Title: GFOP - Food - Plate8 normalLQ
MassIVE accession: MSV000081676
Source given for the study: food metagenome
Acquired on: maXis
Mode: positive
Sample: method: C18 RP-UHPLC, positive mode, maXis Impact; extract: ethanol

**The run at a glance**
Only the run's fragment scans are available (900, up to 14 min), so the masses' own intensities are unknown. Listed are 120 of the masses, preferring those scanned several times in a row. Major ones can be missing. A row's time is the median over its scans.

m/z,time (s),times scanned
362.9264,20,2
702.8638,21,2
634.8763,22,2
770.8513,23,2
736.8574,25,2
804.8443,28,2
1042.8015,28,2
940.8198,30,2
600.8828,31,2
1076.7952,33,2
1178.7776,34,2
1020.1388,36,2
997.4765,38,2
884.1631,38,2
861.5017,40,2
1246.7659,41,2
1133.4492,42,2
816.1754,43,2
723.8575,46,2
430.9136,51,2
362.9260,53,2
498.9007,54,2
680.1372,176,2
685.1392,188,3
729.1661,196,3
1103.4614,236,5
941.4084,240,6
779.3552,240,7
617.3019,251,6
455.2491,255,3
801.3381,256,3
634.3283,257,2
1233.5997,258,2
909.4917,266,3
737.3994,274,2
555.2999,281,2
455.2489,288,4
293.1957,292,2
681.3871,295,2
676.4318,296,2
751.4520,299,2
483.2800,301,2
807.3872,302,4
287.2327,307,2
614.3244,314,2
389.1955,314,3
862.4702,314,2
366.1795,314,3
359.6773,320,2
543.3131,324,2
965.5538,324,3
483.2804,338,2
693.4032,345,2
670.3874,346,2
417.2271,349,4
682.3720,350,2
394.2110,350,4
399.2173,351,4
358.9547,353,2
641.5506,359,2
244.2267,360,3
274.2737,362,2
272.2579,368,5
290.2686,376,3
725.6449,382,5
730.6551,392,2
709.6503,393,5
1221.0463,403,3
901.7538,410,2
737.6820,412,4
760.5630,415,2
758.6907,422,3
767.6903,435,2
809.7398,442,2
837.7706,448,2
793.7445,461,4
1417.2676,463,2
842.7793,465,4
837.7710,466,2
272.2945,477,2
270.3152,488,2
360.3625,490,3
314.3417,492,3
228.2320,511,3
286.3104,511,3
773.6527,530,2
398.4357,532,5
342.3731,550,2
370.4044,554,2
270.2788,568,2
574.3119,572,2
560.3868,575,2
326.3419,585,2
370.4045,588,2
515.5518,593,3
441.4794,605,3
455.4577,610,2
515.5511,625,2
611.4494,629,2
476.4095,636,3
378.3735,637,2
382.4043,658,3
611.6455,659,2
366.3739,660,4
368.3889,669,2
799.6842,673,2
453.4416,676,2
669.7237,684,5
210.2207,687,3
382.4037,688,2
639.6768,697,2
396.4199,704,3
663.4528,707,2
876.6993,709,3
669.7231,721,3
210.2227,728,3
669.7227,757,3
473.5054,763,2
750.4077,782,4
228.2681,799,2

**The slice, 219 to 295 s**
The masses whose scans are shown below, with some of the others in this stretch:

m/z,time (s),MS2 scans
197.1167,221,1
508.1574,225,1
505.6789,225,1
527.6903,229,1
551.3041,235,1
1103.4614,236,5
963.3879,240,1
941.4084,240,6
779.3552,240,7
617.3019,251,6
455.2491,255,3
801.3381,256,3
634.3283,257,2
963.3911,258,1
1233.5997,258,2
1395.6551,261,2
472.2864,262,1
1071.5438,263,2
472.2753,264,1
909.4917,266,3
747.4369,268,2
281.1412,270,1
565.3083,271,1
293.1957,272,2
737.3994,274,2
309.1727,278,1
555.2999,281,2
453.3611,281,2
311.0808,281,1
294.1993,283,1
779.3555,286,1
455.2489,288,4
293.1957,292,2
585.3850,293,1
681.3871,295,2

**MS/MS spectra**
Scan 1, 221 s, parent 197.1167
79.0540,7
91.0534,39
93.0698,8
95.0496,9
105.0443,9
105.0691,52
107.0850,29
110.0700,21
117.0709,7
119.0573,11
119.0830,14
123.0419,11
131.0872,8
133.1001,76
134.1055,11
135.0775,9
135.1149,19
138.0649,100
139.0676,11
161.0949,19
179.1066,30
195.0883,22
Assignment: Ion formula C11H17O3+; adduct and structure open. (p = 1.00).
Peaks:
  79.0540 C6H7+
  91.0534 C7H7+
  93.0698 C7H9+
  95.0496 C6H7O+
  105.0691 C8H9+ (loss of C3H8O3)
  107.0850 C8H11+ (loss of C3H6O3)
  133.1001 C10H13+ (loss of CH2O2 + H2O)
  161.0949 C11H13O+ (loss of 2 H2O)
  179.1066 C11H15O2+ (loss of H2O)

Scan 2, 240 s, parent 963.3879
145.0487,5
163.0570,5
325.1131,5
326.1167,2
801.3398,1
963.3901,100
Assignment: [M+Na]+ of C38H68O26; a weak lead is CCCCCCCCOC1OC(CO)C(O)C(O)C1OC1OC(CO)C(O)C(OC2OC(CO)C(O)C(OC3OC(CO)C(O)C(OC4OC(CO)C(O)C(O)C4O)C3O)C2O)C1O or something close to it. This ion alone may not settle the call. (p = 0.51).
Peaks:
  145.0487 C6H9O4+
  325.1131 C12H21O10+
  963.3901 C38H68NaO26+ precursor

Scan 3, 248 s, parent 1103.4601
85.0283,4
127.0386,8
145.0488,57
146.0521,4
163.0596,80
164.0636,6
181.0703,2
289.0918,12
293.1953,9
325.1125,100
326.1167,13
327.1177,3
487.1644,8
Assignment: Best ion formula, uncertain: C44H79O31+. (p = 0.61).
Peaks:
  85.0283 C4H5O2+
  127.0386 C6H7O3+
  145.0488 C6H9O4+
  163.0596 C6H11O5+
  289.0918 C12H17O8+
  293.1953 C14H29O6+
  325.1125 C12H21O10+

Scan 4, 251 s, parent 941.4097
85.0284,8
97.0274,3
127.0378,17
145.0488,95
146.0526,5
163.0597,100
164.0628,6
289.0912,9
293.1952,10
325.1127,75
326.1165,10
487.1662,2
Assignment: Comes out with scan 2, and together they fit one molecule, C38H68O26, as [M+Na]+ there and [M+H]+ here. [M+H]+ of C38H68O26; a weak lead is CCCCCCCCOC1OC(CO)C(O)C(O)C1OC1OC(CO)C(O)C(OC2OC(CO)C(O)C(OC3OC(CO)C(O)C(OC4OC(CO)C(O)C(O)C4O)C3O)C2O)C1O or something close to it. (p = 0.52). Likely class: Fatty Acyls.
Peaks:
  85.0284 C4H5O2+
  127.0378 C6H7O3+
  145.0488 C6H9O4+
  163.0597 C6H11O5+
  289.0912 C12H17O8+
  293.1952 C14H29O6+
  325.1127 C12H21O10+

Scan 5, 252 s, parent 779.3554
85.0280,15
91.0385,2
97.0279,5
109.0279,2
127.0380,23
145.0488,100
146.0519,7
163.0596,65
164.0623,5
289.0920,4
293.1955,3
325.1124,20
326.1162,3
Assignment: [M+H]+ of C32H58O21; a weak lead is CCCCCCCCOC1OC(COC2OC(COC3OC(COC4OC(CO)C(O)C(O)C4O)C(O)C(O)C3O)C(O)C(O)C2O)C(O)C(O)C1O or something close to it. (p = 0.52).
Peaks:
  85.0280 C4H5O2+
  97.0279 C5H5O2+
  127.0380 C6H7O3+
  145.0488 C6H9O4+
  163.0596 C6H11O5+
  325.1124 C12H21O10+

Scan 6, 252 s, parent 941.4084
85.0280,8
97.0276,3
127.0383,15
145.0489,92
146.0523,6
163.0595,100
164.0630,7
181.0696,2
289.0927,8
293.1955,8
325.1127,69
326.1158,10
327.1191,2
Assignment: This mass peaks at the same time as that of scan 2, and the two masses fit one molecule, C38H68O26, as [M+Na]+ there and [M+H]+ here. [M+H]+ of C38H68O26; a weak lead is CCCCCCCCOC1OC(CO)C(O)C(O)C1OC1OC(CO)C(O)C(OC2OC(CO)C(O)C(OC3OC(CO)C(O)C(OC4OC(CO)C(O)C(O)C4O)C3O)C2O)C1O or something close to it. (p = 0.52). Likely class: Fatty Acyls.
Peaks:
  85.0280 C4H5O2+
  127.0383 C6H7O3+
  145.0489 C6H9O4+
  163.0595 C6H11O5+
  293.1955 C14H29O6+
  325.1127 C12H21O10+

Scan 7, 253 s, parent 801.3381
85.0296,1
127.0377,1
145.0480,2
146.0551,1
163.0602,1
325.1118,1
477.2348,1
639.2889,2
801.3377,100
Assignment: [M+Na]+ of C32H58O21; a weak lead is CCCCCCCCOC1OC(COC2OC(COC3OC(COC4OC(CO)C(O)C(O)C4O)C(O)C(O)C3O)C(O)C(O)C2O)C(O)C(O)C1O or something close to it. This ion alone may not settle the call. (p = 0.52).
Peaks:
  127.0377 C6H7O3+
  145.0480 C6H9O4+
  163.0602 C6H11O5+
  325.1118 C12H21O10+
  801.3377 C32H58NaO21+ precursor

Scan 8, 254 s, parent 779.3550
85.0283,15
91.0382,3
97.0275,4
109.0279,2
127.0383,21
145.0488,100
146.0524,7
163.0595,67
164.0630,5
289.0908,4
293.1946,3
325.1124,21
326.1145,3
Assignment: [M+H]+ of C32H58O21; a weak lead is CCCCCCCCOC1OC(COC2OC(COC3OC(COC4OC(CO)C(O)C(O)C4O)C(O)C(O)C3O)C(O)C(O)C2O)C(O)C(O)C1O or something close to it. (p = 0.52).
Peaks:
  85.0283 C4H5O2+
  127.0383 C6H7O3+
  145.0488 C6H9O4+
  163.0595 C6H11O5+
  325.1124 C12H21O10+

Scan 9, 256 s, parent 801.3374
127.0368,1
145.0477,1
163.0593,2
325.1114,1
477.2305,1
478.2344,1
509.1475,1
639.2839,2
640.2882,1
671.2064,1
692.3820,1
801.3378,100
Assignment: Best ion formula, uncertain: C32H58NaO21+. (p = 0.57).
Chance of each structure for C32H58O21 [M+Na]+:
  CCCCCCCCOC1OC(C(O)CO)C(O)C1OC1OC(C(O)CO)C(O)C1OC1OC(C(O)CO)C(O)C1OC1OC(C(O)CO)C(O)C1O: 0.20
  CCCCCCCCOC1OC(COC2OC(COC3OC(COC4OC(CO)C(O)C(O)C4O)C(O)C(O)C3O)C(O)C(O)C2O)C(O)C(O)C1O: 0.05
  not listed: 0.75
Peaks:
  127.0368 C4H8NaO3+
  163.0593 C6H11O5+
  325.1114 C12H21O10+
  509.1475 C18H30NaO15+
  801.3378 C32H58NaO21+ precursor

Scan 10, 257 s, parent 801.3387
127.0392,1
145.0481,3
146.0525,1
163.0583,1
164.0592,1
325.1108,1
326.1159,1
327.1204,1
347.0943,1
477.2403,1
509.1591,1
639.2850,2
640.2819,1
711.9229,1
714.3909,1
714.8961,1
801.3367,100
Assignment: [M+Na]+ of C32H58O21; a weak lead is CCCCCCCCOC1OC(COC2OC(COC3OC(COC4OC(CO)C(O)C(O)C4O)C(O)C(O)C3O)C(O)C(O)C2O)C(O)C(O)C1O or something close to it. This ion alone may not settle the call. (p = 0.51).
Peaks:
  127.0392 C6H7O3+
  145.0481 C6H9O4+
  163.0583 C6H11O5+
  639.2850 C28H47O16+
  801.3367 C32H58NaO21+ precursor

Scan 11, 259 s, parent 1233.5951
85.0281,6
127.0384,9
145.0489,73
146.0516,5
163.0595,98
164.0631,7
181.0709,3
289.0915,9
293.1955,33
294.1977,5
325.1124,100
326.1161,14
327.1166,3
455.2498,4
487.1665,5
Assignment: Best ion formula, uncertain: C59H93O27+. (p = 0.51). Likely class: Prenol lipids.
Peaks:
  85.0281 C4H5O2+
  127.0384 C6H7O3+
  145.0489 C6H9O4+
  163.0595 C6H11O5+
  289.0915 C12H17O8+
  293.1955 C14H29O6+
  325.1124 C12H21O10+
  487.1665 C36H23O2+

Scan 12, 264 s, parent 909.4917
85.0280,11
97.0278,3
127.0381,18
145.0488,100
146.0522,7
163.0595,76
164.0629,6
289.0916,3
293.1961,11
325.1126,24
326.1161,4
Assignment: C40H77O22+; most likely C20H38O11 as [2M+H]+. No structure assigned. This ion alone may not settle the call. (p = 0.85).
Peaks:
  85.0280 C4H5O2+
  127.0381 C6H7O3+
  145.0488 C6H9O4+
  163.0595 C6H11O5+
  293.1961 C14H29O6+
  325.1126 C12H21O10+

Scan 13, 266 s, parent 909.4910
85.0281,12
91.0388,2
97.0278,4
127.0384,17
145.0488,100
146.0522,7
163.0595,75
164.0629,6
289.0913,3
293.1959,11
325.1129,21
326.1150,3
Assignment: C40H77O22+; most likely C20H38O11 as [2M+H]+. No structure assigned. (p = 0.85). Likely class: Fatty Acyls. This ion alone may not settle the call.
Peaks:
  85.0281 C4H5O2+
  127.0384 C6H7O3+
  145.0488 C6H9O4+
  163.0595 C6H11O5+
  293.1959 C14H29O6+
  325.1129 C12H21O10+

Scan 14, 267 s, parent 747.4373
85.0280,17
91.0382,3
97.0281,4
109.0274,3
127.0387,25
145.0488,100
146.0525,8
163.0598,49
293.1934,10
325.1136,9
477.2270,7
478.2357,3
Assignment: Low-mass fragments fit 127.0387 C6H7O3+, 85.0280 C4H5O2+. No confident formula. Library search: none.

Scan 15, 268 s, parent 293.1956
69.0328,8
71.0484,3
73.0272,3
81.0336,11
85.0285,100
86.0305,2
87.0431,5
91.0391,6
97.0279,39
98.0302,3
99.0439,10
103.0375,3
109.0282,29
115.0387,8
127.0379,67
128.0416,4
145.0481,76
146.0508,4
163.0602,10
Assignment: [M+H]+ of C14H28O6; a weak lead is Octyl beta-D-glucopyranoside, CCCCCCCCOC1OC(CO)C(O)C(O)C1O or something close to it. (p = 0.55).
Peaks:
  69.0328 C4H5O+
  81.0336 C5H5O+
  85.0285 C4H5O2+
  87.0431 C4H7O2+
  91.0391 C3H7O3+
  97.0279 C5H5O2+
  99.0439 C5H7O2+
  109.0282 C6H5O2+
  115.0387 C5H7O3+
  127.0379 C6H7O3+
  145.0481 C6H9O4+
  163.0602 C6H11O5+

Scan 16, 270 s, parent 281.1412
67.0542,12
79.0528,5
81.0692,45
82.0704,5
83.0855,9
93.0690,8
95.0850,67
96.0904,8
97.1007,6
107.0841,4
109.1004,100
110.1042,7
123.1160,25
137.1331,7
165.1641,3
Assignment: Ranked ion formulas (unconfirmed): C12H25O5S+, score 0.70. Top candidate: [M+H]+ of C12H24O5S. Assuming C12H25O5S+: fragments: 123.1160 C9H15+, 109.1004 C8H13+, 97.1007 C7H13+, 95.0850 C7H11+, 93.0690 C7H9+, 83.0855 C6H11+, 81.0692 C6H9+, 67.0542 C5H7+. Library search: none.

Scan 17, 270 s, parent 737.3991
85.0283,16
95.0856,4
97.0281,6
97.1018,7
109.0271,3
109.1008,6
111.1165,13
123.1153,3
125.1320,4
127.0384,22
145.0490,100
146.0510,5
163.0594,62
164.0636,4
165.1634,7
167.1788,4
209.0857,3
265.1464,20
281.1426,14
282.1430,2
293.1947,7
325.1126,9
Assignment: Low-mass fragments fit 165.1634 C12H21+, 111.1165 C8H15+, 109.1008 C8H13+, 97.0281 C5H5O2+, 85.0283 C4H5O2+. No confident formula. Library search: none.

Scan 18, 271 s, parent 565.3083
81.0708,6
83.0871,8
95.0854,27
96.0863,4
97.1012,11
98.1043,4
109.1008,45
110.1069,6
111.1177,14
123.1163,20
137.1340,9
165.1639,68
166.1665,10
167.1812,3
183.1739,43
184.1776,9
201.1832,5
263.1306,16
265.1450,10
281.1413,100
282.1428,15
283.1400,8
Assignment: Low-mass fragments fit 165.1639 C12H21+, 123.1163 C9H15+, 109.1008 C8H13+, 97.1012 C7H13+, 95.0854 C7H11+. No confident formula. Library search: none.

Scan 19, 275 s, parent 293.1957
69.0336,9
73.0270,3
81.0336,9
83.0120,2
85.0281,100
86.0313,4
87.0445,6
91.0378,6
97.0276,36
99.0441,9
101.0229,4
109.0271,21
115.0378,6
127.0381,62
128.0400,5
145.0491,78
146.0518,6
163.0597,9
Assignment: [M+H]+ of C14H28O6; a weak lead is Octyl beta-D-glucopyranoside, CCCCCCCCOC1OC(CO)C(O)C(O)C1O or something close to it. (p = 0.55). Likely class: Fatty Acyls.
Peaks:
  69.0336 C4H5O+
  81.0336 C5H5O+
  85.0281 C4H5O2+
  87.0445 C4H7O2+
  91.0378 C3H7O3+
  97.0276 C5H5O2+
  99.0441 C5H7O2+
  109.0271 C6H5O2+
  115.0378 C5H7O3+
  127.0381 C6H7O3+
  145.0491 C6H9O4+
  163.0597 C6H11O5+

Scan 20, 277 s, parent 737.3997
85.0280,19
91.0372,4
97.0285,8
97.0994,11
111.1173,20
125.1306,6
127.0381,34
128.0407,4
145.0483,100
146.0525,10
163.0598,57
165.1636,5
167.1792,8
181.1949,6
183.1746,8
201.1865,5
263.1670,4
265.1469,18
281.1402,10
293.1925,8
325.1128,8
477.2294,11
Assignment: Low-mass fragments fit 167.1792 C12H23+, 97.0285 C5H5O2+, 85.0280 C4H5O2+. No confident formula. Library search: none.

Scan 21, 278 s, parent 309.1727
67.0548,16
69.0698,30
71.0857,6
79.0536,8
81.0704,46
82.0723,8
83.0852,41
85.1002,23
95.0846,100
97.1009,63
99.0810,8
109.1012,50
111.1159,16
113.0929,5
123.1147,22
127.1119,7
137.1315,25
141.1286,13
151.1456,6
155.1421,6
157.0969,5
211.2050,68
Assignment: Ranked ion formulas (unconfirmed): C14H29O5S+, score 0.69. Top candidate: [M+H]+ of C14H28O5S. Assuming C14H29O5S+: fragment formulas: 211.2050 C14H27O+, 155.1421 C10H19O+, 137.1315 C10H17+, 127.1119 C8H15O+, 111.1159 C8H15+, 109.1012 C8H13+, 97.1009 C7H13+, 95.0846 C7H11+, 85.1002 C6H13+, 83.0852 C6H11+, 81.0704 C6H9+, 79.0536 C6H7+, 71.0857 C5H11+, 69.0698 C5H9+, 67.0548 C5H7+. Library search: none.

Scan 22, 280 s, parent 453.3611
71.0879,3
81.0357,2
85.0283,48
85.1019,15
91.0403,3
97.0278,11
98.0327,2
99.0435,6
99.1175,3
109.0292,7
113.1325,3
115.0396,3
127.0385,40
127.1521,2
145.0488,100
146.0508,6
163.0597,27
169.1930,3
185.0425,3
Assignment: Low-mass fragments fit 127.0385 C6H7O3+, 85.0283 C4H5O2+. No confident formula. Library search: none.

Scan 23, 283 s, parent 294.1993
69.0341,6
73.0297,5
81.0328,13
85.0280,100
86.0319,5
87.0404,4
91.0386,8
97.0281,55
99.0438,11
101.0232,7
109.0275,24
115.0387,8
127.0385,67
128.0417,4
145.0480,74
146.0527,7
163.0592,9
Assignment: Low-mass fragments fit 91.0386 C3H7O3+, 85.0280 C4H5O2+, 69.0341 C4H5O+. No confident formula. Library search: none.

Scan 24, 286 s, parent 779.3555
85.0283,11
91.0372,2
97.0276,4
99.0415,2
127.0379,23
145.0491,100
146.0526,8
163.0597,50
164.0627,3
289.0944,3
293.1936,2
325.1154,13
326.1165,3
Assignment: [M+H]+ of C32H58O21; a weak lead is CCCCCCCCOC1OC(COC2OC(COC3OC(COC4OC(CO)C(O)C(O)C4O)C(O)C(O)C3O)C(O)C(O)C2O)C(O)C(O)C1O or something close to it. (p = 0.52).
Peaks:
  85.0283 C4H5O2+
  97.0276 C5H5O2+
  127.0379 C6H7O3+
  145.0491 C6H9O4+
  163.0597 C6H11O5+

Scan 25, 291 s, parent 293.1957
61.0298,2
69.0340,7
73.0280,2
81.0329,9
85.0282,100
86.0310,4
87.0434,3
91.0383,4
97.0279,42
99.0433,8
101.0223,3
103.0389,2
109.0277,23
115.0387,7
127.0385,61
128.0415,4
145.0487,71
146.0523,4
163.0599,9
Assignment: [M+H]+ of C14H28O6; a weak lead is Octyl beta-D-glucopyranoside, CCCCCCCCOC1OC(CO)C(O)C(O)C1O or something close to it. (p = 0.55).
Peaks:
  69.0340 C4H5O+
  81.0329 C5H5O+
  85.0282 C4H5O2+
  97.0279 C5H5O2+
  99.0433 C5H7O2+
  109.0277 C6H5O2+
  115.0387 C5H7O3+
  127.0385 C6H7O3+
  145.0487 C6H9O4+
  163.0599 C6H11O5+

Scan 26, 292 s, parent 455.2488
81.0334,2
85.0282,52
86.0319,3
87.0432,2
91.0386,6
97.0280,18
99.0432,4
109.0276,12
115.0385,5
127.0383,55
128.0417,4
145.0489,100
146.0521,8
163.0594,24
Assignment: Ion formula C20H39O11+; adduct and structure open. (p = 1.00). Likely class: Fatty Acyls.
Peaks:
  85.0282 C4H5O2+
  91.0386 C3H7O3+
  97.0280 C5H5O2+
  99.0432 C5H7O2+
  109.0276 C6H5O2+
  115.0385 C5H7O3+
  127.0383 C6H7O3+
  145.0489 C6H9O4+
  163.0594 C6H11O5+

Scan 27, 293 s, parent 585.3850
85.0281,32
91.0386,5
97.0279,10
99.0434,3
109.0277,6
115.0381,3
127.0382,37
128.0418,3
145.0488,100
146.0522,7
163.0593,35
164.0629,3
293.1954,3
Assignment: Elutes with scan 25, and together they fit one molecule, C14H28O6, as [M+H]+ there and [2M+H]+ here. So this ion is probably C28H57O12+.
Peaks:
  85.0281 C4H5O2+
  91.0386 C3H7O3+
  97.0279 C5H5O2+
  109.0277 C6H5O2+
  127.0382 C6H7O3+
  145.0488 C6H9O4+
  163.0593 C6H11O5+

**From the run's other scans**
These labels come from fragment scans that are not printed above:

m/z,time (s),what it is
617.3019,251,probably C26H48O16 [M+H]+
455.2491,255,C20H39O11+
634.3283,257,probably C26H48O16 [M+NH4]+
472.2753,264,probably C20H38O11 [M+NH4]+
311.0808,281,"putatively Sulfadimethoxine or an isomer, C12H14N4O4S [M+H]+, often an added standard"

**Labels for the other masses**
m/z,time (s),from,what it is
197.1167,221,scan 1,C11H17O3+
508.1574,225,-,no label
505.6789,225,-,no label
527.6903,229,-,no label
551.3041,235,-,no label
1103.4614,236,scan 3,tentatively C44H79O31+
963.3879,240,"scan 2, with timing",probably [M+Na]+ of the molecule that gives 941.4084 (C38H68O26)
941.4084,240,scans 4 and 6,"tentatively CCCCCCCCOC1OC(CO)C(O)C(O)C1OC1OC(CO)C(O)C(OC2OC(CO)C(O)C(OC3OC(CO)C(O)C(OC4OC(CO)C(O)C(O)C4O)C3O)C2O)C1O or an isomer, C38H68O26 [M+H]+"
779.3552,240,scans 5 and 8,"tentatively CCCCCCCCOC1OC(COC2OC(COC3OC(COC4OC(CO)C(O)C(O)C4O)C(O)C(O)C3O)C(O)C(O)C2O)C(O)C(O)C1O or an isomer, C32H58O21 [M+H]+"
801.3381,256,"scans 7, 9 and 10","tentatively CCCCCCCCOC1OC(COC2OC(COC3OC(COC4OC(CO)C(O)C(O)C4O)C(O)C(O)C3O)C(O)C(O)C2O)C(O)C(O)C1O or an isomer, C32H58O21 [M+Na]+"
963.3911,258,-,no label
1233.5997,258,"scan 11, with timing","tentatively C59H93O27+, though it may just be [2M+H]+ of the molecule that gives 634.3283 (C26H48O16)"
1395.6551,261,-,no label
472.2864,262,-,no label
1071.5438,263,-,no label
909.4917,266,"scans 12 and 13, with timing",probably [2M+H]+ of the molecule that gives 472.2753 (C20H38O11)
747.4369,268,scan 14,no label
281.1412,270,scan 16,no label
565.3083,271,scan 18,no label
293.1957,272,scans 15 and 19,"tentatively Octyl beta-D-glucopyranoside or an isomer, C14H28O6 [M+H]+, usually a lab contaminant"
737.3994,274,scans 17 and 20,no label
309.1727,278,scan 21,no label
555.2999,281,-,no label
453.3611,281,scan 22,no label
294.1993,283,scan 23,no label
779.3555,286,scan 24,"tentatively CCCCCCCCOC1OC(COC2OC(COC3OC(COC4OC(CO)C(O)C(O)C4O)C(O)C(O)C3O)C(O)C(O)C2O)C(O)C(O)C1O or an isomer, C32H58O21 [M+H]+"
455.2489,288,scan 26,C20H39O11+
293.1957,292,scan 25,"tentatively Octyl beta-D-glucopyranoside or an isomer, C14H28O6 [M+H]+, usually a lab contaminant"
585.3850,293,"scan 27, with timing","probably [2M+H]+ of the molecule that gives 293.1957 (tentatively Octyl beta-D-glucopyranoside or an isomer), usually a lab contaminant"
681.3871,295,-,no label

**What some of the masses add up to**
- At 240 s, 2 masses probably come from one molecule, tentatively CCCCCCCCOC1OC(CO)C(O)C(O)C1OC1OC(CO)C(O)C(OC2OC(CO)C(O)C(OC3OC(CO)C(O)C(OC4OC(CO)C(O)C(O)C4O)C3O)C2O)C1O or an isomer (C38H68O26): 941.4084 [M+H]+ and 963.3879 [M+Na]+.
- At 264 s, 2 masses probably come from one molecule, C20H38O11: 472.2753 [M+NH4]+ and 909.4917 [2M+H]+.
- At 292 s, 2 masses probably come from one molecule, tentatively Octyl beta-D-glucopyranoside or an isomer (C14H28O6), usually a lab contaminant: 293.1957 [M+H]+ and 585.3850 [2M+H]+.